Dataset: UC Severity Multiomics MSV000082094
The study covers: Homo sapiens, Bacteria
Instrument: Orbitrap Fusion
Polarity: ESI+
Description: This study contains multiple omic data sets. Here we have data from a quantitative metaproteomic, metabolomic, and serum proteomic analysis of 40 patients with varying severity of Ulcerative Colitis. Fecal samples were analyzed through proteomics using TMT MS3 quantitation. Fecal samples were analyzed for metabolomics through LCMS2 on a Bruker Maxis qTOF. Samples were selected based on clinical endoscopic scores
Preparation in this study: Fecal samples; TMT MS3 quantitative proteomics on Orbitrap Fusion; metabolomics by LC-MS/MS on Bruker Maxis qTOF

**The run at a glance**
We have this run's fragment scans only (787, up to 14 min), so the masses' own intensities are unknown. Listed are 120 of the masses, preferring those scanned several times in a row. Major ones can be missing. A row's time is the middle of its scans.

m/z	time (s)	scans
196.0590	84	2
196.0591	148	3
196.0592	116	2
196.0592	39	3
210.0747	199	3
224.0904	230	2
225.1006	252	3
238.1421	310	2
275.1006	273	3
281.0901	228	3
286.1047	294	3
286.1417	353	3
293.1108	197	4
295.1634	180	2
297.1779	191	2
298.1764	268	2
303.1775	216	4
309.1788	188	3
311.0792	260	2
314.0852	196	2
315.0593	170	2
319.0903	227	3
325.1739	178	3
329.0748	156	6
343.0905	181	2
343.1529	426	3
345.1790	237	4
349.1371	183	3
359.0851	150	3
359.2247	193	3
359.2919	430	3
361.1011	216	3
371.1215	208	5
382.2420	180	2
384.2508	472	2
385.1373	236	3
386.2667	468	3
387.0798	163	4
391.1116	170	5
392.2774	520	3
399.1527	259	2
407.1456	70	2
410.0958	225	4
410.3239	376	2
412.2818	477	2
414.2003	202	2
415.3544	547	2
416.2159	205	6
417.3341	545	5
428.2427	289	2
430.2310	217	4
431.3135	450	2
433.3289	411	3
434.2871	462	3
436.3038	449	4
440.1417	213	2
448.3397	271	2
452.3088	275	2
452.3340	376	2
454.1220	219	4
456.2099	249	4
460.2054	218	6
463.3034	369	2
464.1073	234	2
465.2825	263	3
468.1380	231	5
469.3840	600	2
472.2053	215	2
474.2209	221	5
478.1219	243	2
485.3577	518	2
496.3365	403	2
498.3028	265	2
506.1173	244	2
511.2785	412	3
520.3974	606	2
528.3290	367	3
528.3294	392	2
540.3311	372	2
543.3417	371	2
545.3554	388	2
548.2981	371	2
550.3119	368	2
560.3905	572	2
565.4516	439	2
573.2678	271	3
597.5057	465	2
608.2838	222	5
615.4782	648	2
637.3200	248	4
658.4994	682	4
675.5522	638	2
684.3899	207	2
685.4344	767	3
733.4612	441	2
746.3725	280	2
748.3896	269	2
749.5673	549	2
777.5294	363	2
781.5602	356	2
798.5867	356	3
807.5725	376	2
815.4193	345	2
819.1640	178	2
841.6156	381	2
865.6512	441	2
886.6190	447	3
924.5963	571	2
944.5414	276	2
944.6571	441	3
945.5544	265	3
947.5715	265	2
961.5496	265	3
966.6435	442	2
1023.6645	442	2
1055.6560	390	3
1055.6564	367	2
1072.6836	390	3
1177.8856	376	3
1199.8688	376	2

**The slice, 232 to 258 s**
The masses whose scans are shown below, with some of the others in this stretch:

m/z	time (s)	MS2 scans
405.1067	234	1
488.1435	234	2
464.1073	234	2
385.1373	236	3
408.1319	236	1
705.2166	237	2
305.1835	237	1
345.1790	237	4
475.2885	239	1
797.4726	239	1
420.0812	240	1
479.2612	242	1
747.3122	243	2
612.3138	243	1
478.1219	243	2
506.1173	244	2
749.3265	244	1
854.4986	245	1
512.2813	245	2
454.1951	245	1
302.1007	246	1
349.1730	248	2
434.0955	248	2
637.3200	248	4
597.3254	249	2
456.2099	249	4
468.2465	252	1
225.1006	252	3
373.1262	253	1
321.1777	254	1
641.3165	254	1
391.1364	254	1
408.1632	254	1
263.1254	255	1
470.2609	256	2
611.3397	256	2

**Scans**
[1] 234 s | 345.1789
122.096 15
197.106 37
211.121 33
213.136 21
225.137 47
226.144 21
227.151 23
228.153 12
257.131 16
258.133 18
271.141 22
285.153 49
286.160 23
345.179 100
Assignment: Ion formula C19H25N2O4+; adduct and structure open. A better scan would help confirm this.

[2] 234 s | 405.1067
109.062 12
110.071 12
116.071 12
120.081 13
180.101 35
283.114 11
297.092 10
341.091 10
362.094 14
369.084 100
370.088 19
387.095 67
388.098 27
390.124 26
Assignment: Best ion formula, uncertain: C22H17N2O6+. A better scan would help confirm this.

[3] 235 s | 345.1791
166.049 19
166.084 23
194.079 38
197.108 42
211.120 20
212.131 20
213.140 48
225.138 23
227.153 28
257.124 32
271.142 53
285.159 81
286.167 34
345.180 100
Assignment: Tentatively CC1=NC(=Cc2[nH]c(C)c(CCC(=O)O)c2C)C(C)=C1CCC(=O)O (C19H24N2O4, [M+H]+).

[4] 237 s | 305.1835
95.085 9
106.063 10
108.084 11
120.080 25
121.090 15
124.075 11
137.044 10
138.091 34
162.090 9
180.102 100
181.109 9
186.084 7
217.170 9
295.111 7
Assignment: Best ion formula, uncertain: C17H25N2O3+. Confidence 0.56.
Assigned peaks:
95.085 = C7H11+
120.080 = C8H10N+
124.075 = C7H10NO+
138.091 = C8H12NO+
162.090 = C10H12NO+
180.102 = C10H14NO2+
217.170 = C14H21N2+

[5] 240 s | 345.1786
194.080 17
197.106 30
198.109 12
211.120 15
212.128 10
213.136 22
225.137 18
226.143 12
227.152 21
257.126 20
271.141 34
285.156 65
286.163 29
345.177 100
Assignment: Unassigned.

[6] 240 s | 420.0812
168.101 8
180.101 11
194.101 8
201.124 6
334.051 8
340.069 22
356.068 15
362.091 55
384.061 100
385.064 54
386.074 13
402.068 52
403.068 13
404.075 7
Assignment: Best ion formula, uncertain: C21H14N3O7+. A better scan would help confirm this.

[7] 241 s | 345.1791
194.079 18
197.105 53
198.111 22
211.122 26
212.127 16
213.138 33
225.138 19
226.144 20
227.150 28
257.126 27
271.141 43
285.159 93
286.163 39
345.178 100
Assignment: Tentatively CC1=NC(=Cc2[nH]c(C)c(CCC(=O)O)c2C)C(C)=C1CCC(=O)O (C19H24N2O4, [M+H]+). Confidence 0.55.
Assigned peaks:
211.122 = C14H15N2+
212.127 = C11H18NO3+
213.138 = C14H17N2+
225.138 = C15H17N2+
226.144 = C12H20NO3+
285.159 = C17H21N2O2+
345.178 = C19H25N2O4+ (precursor)
Ranked candidates for C19H24N2O4 [M+H]+:
CC1=NC(=Cc2[nH]c(C)c(CCC(=O)O)c2C)C(C)=C1CCC(=O)O 55%
CC1=NC(=Cc2[nH]c(C)c(CCC(=O)O)c2C)C(CCC(=O)O)=C1C (in silico) 3%
something else 42%

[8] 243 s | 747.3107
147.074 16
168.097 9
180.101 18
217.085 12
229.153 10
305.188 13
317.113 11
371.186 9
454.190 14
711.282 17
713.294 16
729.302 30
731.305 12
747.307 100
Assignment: Neutral losses: H2O to 729.302.

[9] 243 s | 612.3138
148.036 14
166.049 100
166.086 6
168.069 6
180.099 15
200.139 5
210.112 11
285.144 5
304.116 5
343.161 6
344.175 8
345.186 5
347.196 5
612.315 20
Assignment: Best ion formula, uncertain: C35H42N5O5+. Confidence 0.66.
Assigned peaks:
166.049 = C8H8NO3+
166.086 = C9H12NO2+
200.139 = C9H18N3O2+
210.112 = C11H16NO3+
285.144 = C13H21N2O5+
344.175 = C22H22N3O+
347.196 = C19H27N2O4+
612.315 = C35H42N5O5+ (precursor)

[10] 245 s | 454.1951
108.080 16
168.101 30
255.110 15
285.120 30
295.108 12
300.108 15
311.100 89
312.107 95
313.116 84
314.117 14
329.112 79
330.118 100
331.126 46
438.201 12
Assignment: Small ions: 108.080 C7H10N+.

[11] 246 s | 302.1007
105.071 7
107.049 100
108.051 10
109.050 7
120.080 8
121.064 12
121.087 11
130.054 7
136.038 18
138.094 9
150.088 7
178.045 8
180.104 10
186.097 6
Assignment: Best ion formula, uncertain: C16H16NO5+. Confidence 0.77.
Assigned peaks:
107.049 = C7H7O+
120.080 = C8H10N+
121.064 = C8H9O+

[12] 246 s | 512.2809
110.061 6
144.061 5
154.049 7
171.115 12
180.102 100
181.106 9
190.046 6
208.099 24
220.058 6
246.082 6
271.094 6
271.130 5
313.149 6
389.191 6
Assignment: Small ions: 154.049 C7H8NO3+.

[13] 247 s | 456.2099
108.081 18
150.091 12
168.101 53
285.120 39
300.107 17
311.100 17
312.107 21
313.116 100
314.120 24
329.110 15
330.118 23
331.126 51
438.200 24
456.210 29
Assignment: Small ions: 150.091 C9H12NO+, 108.081 C7H10N+.

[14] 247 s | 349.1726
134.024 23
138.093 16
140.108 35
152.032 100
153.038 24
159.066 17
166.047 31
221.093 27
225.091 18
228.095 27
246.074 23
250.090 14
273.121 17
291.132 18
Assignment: Small ions: 159.066 C8H7N4+.

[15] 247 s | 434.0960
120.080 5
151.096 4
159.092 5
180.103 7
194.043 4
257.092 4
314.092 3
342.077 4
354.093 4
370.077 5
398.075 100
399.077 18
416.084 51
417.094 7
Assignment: Ranked ion formulas (unconfirmed): C19H22ClNNaO7+ 0.31.

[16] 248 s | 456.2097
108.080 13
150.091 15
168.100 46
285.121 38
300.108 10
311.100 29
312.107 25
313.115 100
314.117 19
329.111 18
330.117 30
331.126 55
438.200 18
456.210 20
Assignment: Neutral losses: H2O to 438.200. Small ions: 150.091 C9H12NO+, 108.080 C7H10N+.

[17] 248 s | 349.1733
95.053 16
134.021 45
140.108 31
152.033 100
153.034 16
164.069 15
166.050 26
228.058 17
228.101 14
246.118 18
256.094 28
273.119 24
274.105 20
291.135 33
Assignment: Best ion formula, uncertain: C18H25N2O5+.

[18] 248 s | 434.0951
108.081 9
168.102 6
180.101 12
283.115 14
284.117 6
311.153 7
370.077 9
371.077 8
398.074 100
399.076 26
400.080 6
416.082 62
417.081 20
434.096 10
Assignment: Small ions: 168.102 C9H14NO2+, 108.081 C7H10N+.

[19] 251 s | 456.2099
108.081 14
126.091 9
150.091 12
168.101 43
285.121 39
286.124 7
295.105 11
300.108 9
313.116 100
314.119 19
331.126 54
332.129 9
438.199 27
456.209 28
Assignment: Ranked ion formulas (unconfirmed): C20H36NNaO7P+ 0.14. Small ions: 150.091 C9H12NO+, 108.081 C7H10N+.

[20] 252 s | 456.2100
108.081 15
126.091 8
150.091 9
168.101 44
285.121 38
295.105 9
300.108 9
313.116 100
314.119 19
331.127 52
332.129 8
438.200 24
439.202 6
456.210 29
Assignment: Likely formula C24H29N3O6 ([M+H]+, ion C24H30N3O6+).

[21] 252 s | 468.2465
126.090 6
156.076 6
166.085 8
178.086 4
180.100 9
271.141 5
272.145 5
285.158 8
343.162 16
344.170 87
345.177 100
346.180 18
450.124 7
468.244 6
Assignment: Ion formula C26H34N3O5+; adduct and structure open. May be an in-source fragment. Some main peaks are unassigned, so the spectrum may be mixed.

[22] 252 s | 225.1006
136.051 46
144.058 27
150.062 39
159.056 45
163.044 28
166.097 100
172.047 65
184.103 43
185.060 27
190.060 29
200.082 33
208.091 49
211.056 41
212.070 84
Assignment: Unknown.

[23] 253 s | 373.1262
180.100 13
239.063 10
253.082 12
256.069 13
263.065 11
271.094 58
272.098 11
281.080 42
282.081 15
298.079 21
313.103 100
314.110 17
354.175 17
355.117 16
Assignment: Best ion formula, uncertain: C20H21O7+. Another ion of the same compound would help confirm this. Some main peaks are unassigned, so the spectrum may be mixed.

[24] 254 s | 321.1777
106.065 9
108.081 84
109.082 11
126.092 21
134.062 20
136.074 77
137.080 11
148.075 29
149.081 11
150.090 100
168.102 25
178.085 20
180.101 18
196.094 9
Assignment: Likely formula C17H24N2O4 ([M+H]+, ion C17H25N2O4+). A better scan would help confirm this. Confidence 0.75.
Assigned peaks:
106.065 = C7H8N+
108.081 = C7H10N+
137.080 = C5H13O4+
148.075 = C9H10NO+
150.090 = C9H12NO+
168.102 = C9H14NO2+
178.085 = C10H12NO2+
180.101 = C10H14NO2+

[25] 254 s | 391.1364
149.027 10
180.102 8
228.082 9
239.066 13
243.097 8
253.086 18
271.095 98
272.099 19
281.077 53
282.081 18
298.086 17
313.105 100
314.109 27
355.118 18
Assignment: Likely formula C20H22O8 ([M+H]+, ion C20H23O8+). A better scan would help confirm this. Confidence 0.73.
Assigned peaks:
271.095 = C16H15O4+
313.105 = C18H17O5+
355.118 = C20H19O6+

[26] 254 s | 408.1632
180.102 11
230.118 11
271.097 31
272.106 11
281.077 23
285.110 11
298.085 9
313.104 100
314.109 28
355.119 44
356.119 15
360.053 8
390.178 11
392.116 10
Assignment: Appears at about the same time as scan 25, and together they fit one molecule, C20H22O8, as [M+H]+ there and [M+NH4]+ here. Going by this scan only: Best ion formula, uncertain: C21H22N5O4+. Confidence 0.55.
Assigned peaks:
271.097 = C17H11N4+
272.106 = C19H14NO+
285.110 = C15H15N3O3+•
313.104 = C16H15N3O4+•
355.119 = C21H15N4O2+

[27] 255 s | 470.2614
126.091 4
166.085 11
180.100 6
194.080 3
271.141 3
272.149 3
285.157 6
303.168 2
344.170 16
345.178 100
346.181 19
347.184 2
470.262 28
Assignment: Best ion formula, uncertain: C26H36N3O5+. A better scan would help confirm this.

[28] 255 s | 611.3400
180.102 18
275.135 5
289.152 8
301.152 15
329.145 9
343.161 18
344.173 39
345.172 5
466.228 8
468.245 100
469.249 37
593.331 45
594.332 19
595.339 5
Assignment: Likely formula C33H46N4O7 ([M+H]+, ion C33H47N4O7+). Confidence 0.96.
Assigned peaks:
180.102 = C10H14NO2+
301.152 = C14H23NO6+•
329.145 = C13H21N4O6+
343.161 = C14H23N4O6+
344.173 = C19H24N2O4+•
593.331 = C33H45N4O6+
Ranked candidates for C33H46N4O7 [M+H]+:
CCC1C(C=C2NC(Cc3[nH]c(CC4NC(=O)C(C(C)O)=C4C)c(C)c3CCC(=O)O)=C(CCC(=O)O)C2C)NC(=O)C1C 6%
CC=C1C(O)NC(Cc2[nH]c(C=c3[nH]c(=C(O)C4NC(=O)C(C)C4CC)c(C)c3CCC(=O)O)c(CCC(=O)O)c2C)C1C 6%
something else 88%

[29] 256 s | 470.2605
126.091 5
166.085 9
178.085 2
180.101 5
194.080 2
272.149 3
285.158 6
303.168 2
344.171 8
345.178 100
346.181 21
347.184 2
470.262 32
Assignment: Best ion formula, uncertain: C26H36N3O5+. A better scan would help confirm this.

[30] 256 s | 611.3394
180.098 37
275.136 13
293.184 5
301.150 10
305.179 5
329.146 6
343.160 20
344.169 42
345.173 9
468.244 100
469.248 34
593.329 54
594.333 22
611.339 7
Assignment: Likely formula C33H46N4O7 ([M+H]+, ion C33H47N4O7+).

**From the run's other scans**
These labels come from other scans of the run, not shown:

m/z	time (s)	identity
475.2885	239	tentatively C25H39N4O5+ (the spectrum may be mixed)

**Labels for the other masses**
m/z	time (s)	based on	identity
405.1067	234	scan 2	tentatively C22H17N2O6+
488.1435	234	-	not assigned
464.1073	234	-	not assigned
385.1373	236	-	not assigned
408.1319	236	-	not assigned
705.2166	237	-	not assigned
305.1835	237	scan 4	tentatively C17H25N2O3+
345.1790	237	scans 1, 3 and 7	tentatively CC1=NC(=Cc2[nH]c(C)c(CCC(=O)O)c2C)C(C)=C1CCC(=O)O, C19H24N2O4 [M+H]+
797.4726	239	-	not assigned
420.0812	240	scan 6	tentatively C21H14N3O7+
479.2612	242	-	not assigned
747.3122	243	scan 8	not assigned
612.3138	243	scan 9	tentatively C35H42N5O5+
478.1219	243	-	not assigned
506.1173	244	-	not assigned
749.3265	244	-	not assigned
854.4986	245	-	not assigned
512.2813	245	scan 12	not assigned
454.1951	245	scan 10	not assigned
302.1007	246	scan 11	tentatively C16H16NO5+
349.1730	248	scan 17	tentatively C18H25N2O5+
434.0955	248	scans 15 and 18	not assigned
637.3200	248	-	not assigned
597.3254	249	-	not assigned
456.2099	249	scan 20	probably C24H29N3O6 [M+H]+
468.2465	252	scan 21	probably C26H34N3O5+ (the spectrum may be mixed)
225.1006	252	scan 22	not assigned
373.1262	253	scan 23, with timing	probably [M+H-H2O]+ of the molecule that gives 391.1364 (C20H22O8)
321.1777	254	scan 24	probably C17H24N2O4 [M+H]+
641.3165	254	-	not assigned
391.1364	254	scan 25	probably C20H22O8 [M+H]+
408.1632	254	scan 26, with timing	tentatively C21H22N5O4+, though it may just be [M+NH4]+ of the molecule that gives 391.1364 (C20H22O8)
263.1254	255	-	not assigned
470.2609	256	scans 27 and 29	tentatively C26H36N3O5+
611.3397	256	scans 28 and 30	probably C33H46N4O7 [M+H]+

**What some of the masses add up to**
- At 254 s, 2 masses probably come from one molecule, C20H22O8: 391.1364 [M+H]+ and 373.1262 [M+H-H2O]+.